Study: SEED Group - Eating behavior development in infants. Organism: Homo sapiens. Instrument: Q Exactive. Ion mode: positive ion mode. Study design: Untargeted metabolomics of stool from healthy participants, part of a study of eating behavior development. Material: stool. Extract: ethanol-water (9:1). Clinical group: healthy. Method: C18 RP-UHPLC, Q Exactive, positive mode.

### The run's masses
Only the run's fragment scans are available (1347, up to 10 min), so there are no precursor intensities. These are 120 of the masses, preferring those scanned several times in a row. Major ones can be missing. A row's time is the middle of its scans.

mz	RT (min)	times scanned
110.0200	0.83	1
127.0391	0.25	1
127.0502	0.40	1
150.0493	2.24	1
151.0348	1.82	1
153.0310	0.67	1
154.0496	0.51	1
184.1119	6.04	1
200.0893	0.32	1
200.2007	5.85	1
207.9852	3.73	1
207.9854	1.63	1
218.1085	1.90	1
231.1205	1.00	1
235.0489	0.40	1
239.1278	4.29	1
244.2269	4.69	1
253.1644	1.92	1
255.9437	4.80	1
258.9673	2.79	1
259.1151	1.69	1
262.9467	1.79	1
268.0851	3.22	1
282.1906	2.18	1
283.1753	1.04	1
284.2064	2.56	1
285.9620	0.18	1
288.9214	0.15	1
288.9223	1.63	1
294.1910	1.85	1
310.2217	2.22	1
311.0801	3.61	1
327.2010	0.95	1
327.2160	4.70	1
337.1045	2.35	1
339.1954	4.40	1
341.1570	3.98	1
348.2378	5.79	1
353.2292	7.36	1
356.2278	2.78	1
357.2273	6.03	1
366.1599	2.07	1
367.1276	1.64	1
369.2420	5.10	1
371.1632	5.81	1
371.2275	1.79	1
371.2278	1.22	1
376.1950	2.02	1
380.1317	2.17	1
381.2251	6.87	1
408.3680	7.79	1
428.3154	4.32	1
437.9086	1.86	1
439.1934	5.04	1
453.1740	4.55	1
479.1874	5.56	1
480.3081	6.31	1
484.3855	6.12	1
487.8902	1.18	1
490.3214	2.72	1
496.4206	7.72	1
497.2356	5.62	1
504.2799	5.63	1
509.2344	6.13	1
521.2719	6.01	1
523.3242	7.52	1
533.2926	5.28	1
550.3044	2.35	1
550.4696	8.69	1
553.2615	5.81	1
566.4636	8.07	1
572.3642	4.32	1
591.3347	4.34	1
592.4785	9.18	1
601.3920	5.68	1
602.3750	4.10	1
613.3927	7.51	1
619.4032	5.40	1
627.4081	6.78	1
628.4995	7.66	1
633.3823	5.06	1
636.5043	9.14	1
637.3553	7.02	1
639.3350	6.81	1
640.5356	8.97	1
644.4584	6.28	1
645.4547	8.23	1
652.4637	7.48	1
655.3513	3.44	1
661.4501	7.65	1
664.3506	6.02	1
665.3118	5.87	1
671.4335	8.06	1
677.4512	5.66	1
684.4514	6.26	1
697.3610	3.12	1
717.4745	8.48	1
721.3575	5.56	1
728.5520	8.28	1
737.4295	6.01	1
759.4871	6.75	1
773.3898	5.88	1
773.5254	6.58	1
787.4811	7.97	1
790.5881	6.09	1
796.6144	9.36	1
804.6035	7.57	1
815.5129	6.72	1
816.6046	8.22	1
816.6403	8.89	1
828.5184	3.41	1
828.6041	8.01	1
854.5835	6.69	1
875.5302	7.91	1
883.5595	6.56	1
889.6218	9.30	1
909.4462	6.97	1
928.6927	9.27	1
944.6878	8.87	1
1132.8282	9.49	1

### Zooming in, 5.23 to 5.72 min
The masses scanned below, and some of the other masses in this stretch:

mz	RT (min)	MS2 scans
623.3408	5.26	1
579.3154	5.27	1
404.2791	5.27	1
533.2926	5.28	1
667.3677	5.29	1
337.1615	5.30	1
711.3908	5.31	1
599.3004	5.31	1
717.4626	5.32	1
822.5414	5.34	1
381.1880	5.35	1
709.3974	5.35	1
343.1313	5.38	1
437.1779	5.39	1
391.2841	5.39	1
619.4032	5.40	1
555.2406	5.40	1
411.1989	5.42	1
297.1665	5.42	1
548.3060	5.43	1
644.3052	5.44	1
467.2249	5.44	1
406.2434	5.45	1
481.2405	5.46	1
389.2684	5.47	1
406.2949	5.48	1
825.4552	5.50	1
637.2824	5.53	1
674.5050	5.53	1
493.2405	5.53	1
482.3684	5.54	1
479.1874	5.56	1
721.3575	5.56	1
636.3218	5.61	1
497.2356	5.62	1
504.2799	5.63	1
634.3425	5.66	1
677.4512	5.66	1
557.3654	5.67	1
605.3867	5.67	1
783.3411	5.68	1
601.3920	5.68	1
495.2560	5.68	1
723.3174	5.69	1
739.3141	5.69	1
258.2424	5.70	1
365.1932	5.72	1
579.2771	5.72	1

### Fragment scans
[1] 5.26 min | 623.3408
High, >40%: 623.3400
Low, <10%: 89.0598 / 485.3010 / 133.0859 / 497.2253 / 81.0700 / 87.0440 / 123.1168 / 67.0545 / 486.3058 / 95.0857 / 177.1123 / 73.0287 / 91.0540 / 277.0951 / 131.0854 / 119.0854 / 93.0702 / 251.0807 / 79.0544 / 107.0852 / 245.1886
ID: Low-mass fragments fit 123.1168 C9H15+, 89.0598 C4H9O2+, 87.0440 C4H7O2+, 81.0700 C6H9+, 67.0545 C5H7+.

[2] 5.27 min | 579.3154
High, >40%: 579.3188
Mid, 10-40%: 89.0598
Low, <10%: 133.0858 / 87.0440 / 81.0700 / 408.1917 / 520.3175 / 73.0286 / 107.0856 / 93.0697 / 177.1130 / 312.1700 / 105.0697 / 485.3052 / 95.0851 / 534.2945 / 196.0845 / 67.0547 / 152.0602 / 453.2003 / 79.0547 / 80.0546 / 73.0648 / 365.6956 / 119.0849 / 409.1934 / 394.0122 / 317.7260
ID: Low-mass fragments fit 107.0856 C8H11+, 89.0598 C4H9O2+, 87.0440 C4H7O2+, 81.0700 C6H9+, 73.0286 C3H5O2+.

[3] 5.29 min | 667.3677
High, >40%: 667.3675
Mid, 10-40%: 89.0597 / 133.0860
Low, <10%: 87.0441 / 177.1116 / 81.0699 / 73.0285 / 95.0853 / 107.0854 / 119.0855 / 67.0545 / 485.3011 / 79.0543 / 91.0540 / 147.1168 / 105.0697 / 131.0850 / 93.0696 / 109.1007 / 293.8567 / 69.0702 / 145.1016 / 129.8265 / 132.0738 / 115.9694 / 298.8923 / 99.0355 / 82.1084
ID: Candidate ion formulas, none certain: C35H55O12+, score 0.66. The first would be C35H54O12 as [M+H]+. If C35H55O12+: assigned product ions: 177.1116 C8H17O4+, 95.0853 C7H11+, 89.0597 C4H9O2+, 87.0441 C4H7O2+, 81.0699 C6H9+, 73.0285 C3H5O2+.

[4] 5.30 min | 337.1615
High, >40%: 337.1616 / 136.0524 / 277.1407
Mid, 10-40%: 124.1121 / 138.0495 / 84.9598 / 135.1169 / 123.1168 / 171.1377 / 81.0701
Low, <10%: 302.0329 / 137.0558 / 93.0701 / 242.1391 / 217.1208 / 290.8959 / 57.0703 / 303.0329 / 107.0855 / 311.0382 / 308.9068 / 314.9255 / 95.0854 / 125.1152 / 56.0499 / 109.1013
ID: Mass differences fit C2H4O2 to 277.1407. Tentative composition C16H26NaO6+. A better scan would help confirm this.
Candidates for C16H26O6 [M+Na]+, with the chance of each:
- 0.15 CC(=O)OCC(C)C1CC(OC(C)=O)C(C)C1COC(C)=O
- 0.07 CC(=O)OCC1(C)CCCC(OC(C)=O)C1(C)COC(C)=O
- 0.05 CC(=O)OC1CC(C)(C(C)C)CC(OC(C)=O)C1OC(C)=O
- 0.05 CC(=O)OCC(OC(C)=O)C(C)(C)C(C=C(C)C)OC(C)=O
- 0.68 none of these

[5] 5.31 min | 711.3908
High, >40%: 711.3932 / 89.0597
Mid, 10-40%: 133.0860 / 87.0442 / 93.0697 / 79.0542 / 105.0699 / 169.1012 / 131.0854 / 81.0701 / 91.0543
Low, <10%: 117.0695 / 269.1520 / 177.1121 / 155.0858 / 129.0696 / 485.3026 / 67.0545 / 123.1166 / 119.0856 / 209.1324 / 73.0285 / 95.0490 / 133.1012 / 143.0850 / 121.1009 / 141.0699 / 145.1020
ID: Low-mass fragments fit 105.0699 C8H9+, 93.0697 C7H9+, 89.0597 C4H9O2+, 87.0442 C4H7O2+, 79.0542 C6H7+.

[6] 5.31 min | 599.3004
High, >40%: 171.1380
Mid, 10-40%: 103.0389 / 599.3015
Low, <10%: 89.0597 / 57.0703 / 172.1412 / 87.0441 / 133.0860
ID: Low-mass fragments fit 171.1380 C10H19O2+, 103.0389 C4H7O3+, 89.0597 C4H9O2+. Candidate ion formulas, none certain: C37H43O7+, score 0.47.

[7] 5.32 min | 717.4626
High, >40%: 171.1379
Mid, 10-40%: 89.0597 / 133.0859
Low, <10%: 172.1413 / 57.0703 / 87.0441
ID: Peaks explained: 171.1379 C10H19O2+, 89.0597 C4H9O2+. [M+H]+ of C34H68O15, probably CCCCCCCC(=O)OCCOCCOCCOCCOCCOCCOCCOCCOCCOCCOCCOCCOCCO.
Candidates for C34H68O15 [M+H]+, with the chance of each:
- 0.74 CCCCCCCC(=O)OCCOCCOCCOCCOCCOCCOCCOCCOCCOCCOCCOCCOCCO
- 0.26 none of these

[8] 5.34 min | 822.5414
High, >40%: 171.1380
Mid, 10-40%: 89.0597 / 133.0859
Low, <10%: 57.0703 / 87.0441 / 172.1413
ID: Assigned ions: 171.1380 C10H19O2+, 89.0597 C4H9O2+, 57.0703 C4H9+. [M+NH4]+ of C38H76O17, probably CCCCCCCC(=O)OCCOCCOCCOCCOCCOCCOCCOCCOCCOCCOCCOCCOCCOCCOCCO.
Candidates for C38H76O17 [M+NH4]+, with the chance of each:
- 0.73 CCCCCCCC(=O)OCCOCCOCCOCCOCCOCCOCCOCCOCCOCCOCCOCCOCCOCCOCCO
- 0.04 CCCCC(CC)C(=O)OCCOCCOCCOCCOCCOCCOCCOCCOCCOCCOCCOCCOCCOCCOCCO
- 0.23 none of these

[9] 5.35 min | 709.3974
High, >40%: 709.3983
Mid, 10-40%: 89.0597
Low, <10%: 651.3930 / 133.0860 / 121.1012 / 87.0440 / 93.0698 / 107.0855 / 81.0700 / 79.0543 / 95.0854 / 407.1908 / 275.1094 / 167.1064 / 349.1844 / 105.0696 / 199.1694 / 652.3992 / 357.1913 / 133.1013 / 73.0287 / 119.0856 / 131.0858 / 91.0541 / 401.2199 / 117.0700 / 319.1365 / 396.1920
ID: Tentative composition C32H62NaO15+. Another ion of the same compound would help confirm this.

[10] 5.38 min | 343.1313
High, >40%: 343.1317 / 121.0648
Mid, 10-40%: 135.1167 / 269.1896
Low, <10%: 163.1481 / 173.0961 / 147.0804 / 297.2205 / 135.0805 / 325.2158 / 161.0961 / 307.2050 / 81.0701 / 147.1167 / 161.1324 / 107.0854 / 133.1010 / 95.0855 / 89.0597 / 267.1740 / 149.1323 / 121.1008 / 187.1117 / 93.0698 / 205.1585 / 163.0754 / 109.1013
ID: Low-mass fragments fit 163.1481 C12H19+, 135.1167 C10H15+, 135.0805 C9H11O+, 121.0648 C8H9O+. Candidate ion formulas, none certain: C23H19O3+, score 0.12.

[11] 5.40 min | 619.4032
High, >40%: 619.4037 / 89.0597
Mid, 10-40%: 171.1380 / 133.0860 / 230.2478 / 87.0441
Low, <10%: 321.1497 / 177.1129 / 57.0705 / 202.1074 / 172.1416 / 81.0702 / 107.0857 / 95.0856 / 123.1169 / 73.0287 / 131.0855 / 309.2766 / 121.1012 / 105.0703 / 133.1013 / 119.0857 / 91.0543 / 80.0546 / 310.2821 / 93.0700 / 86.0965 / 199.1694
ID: Tentative composition C30H60NaO11+. Another ion of the same compound would help confirm this.

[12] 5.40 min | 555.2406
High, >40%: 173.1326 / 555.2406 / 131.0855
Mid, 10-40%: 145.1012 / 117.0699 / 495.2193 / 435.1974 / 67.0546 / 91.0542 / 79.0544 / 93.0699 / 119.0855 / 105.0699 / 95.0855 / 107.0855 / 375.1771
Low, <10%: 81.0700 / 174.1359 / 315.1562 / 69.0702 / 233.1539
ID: Mass differences fit C2H4O2 to 495.2193, C6H12O6 to 375.1771. Ion C25H40NaO12+, likely [M+Na]+ of C25H40O12; structure open. Another ion of the same compound would help confirm this.

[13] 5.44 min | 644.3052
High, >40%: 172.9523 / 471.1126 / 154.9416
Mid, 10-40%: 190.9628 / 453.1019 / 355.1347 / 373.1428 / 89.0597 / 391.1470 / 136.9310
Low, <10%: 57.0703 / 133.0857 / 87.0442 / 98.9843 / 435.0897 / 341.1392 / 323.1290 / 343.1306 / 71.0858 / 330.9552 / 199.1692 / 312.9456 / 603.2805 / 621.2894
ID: Low-mass fragments fit 89.0597 C4H9O2+, 87.0442 C4H7O2+, 57.0703 C4H9+.

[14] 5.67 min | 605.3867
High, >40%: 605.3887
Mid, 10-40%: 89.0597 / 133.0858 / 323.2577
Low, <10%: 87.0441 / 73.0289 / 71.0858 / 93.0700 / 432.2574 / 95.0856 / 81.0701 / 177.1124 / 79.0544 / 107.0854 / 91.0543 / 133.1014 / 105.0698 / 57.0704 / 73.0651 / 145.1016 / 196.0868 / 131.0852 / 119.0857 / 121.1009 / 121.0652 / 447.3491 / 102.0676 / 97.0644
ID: Low-mass fragments fit 93.0700 C7H9+, 89.0597 C4H9O2+, 87.0441 C4H7O2+, 73.0289 C3H5O2+, 71.0858 C5H11+. Candidate ion formulas, none certain: C31H57O11+, score 0.12.

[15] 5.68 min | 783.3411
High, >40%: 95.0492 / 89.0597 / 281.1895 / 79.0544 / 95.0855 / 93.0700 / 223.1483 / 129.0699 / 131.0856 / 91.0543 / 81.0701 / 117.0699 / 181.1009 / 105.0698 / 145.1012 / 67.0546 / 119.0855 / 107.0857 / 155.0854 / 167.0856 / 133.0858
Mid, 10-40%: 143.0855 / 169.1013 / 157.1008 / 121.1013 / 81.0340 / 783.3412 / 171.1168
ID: Low-mass fragments fit 95.0855 C7H11+, 95.0492 C6H7O+, 93.0700 C7H9+, 89.0597 C4H9O2+, 79.0544 C6H7+.

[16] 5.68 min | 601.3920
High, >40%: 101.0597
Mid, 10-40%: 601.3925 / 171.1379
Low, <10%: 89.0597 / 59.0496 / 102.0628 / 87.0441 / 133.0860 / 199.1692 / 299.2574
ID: Low-mass fragments fit 101.0597 C5H9O2+, 89.0597 C4H9O2+, 87.0441 C4H7O2+, 59.0496 C3H7O+. Candidate ion formulas, none certain: C32H57O10+, score 0.18; C36H57O5S+, score 0.13.

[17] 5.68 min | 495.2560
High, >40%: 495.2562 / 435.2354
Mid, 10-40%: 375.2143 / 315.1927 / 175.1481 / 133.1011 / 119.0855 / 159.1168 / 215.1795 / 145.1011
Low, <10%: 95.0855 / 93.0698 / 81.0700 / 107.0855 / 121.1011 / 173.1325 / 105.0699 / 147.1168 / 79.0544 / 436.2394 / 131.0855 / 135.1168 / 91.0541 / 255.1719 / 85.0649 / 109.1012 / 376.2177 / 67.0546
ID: Mass differences fit C2H4O2 to 435.2354, C6H12O6 to 315.1927. Ion C24H40NaO9+, likely [M+Na]+ of C24H40O9; structure open.

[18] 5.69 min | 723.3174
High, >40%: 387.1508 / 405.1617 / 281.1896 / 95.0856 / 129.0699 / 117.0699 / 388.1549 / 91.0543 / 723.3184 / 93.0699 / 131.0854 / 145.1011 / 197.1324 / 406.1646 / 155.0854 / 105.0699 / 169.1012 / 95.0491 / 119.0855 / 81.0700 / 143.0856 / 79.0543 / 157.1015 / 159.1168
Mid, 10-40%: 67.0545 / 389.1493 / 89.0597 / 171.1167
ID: Tentative composition C34H52NaO15+. Another ion of the same compound would help confirm this.

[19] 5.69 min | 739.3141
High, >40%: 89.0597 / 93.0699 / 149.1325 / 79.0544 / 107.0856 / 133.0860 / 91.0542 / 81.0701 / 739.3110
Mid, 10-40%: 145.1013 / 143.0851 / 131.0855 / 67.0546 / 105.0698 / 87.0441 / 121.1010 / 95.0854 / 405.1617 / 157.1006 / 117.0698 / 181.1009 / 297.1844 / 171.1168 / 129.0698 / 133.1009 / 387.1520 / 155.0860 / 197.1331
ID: Low-mass fragments fit 149.1325 C11H17+, 107.0856 C8H11+, 93.0699 C7H9+, 89.0597 C4H9O2+, 79.0544 C6H7+. Candidate ion formulas, none certain: C29H56O19P+, score 0.28; C31H51N2O18+, score 0.25; C36H51O16+, score 0.23.

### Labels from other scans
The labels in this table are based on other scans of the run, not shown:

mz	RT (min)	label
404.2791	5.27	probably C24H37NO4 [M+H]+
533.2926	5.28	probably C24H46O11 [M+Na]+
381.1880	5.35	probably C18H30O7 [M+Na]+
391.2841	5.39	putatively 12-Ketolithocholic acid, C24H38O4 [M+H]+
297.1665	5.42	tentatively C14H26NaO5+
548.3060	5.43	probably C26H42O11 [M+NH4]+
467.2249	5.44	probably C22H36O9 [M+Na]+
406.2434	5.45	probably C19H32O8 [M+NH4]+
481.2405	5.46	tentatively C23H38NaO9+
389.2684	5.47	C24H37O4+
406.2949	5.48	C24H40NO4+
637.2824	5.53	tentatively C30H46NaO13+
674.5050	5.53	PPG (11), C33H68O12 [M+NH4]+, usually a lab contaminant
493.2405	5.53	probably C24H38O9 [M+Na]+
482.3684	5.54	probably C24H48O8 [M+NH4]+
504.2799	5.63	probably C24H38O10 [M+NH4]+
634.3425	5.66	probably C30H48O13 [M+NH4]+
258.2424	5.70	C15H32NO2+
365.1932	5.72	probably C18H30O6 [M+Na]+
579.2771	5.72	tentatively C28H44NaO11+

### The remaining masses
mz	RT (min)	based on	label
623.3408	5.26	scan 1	unknown
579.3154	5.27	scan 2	unknown
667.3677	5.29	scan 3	unknown
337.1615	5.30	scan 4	tentatively C16H26NaO6+
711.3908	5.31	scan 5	unknown
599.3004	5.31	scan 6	unknown
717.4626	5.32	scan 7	likely CCCCCCCC(=O)OCCOCCOCCOCCOCCOCCOCCOCCOCCOCCOCCOCCOCCO, C34H68O15 [M+H]+, usually a lab contaminant
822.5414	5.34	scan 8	likely CCCCCCCC(=O)OCCOCCOCCOCCOCCOCCOCCOCCOCCOCCOCCOCCOCCOCCOCCO, C38H76O17 [M+NH4]+, usually a lab contaminant
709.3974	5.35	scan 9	tentatively C32H62NaO15+
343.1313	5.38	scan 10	unknown
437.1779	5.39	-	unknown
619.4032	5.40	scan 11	tentatively C30H60NaO11+
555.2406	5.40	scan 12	probably C25H40O12 [M+Na]+
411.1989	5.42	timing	probably [M+Na]+ of the molecule that gives 406.2434 (C19H32O8)
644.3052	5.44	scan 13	unknown
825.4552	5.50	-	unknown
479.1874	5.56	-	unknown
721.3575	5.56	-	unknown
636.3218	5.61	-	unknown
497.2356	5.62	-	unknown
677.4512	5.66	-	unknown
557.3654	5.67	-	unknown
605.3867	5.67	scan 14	unknown
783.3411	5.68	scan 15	unknown
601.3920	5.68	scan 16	unknown
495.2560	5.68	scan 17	probably C24H40O9 [M+Na]+
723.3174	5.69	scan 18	tentatively C34H52NaO15+
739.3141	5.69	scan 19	unknown

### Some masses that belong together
- At 5.45 min, 2 masses probably come from one molecule, C19H32O8: 406.2434 [M+NH4]+ and 411.1989 [M+Na]+.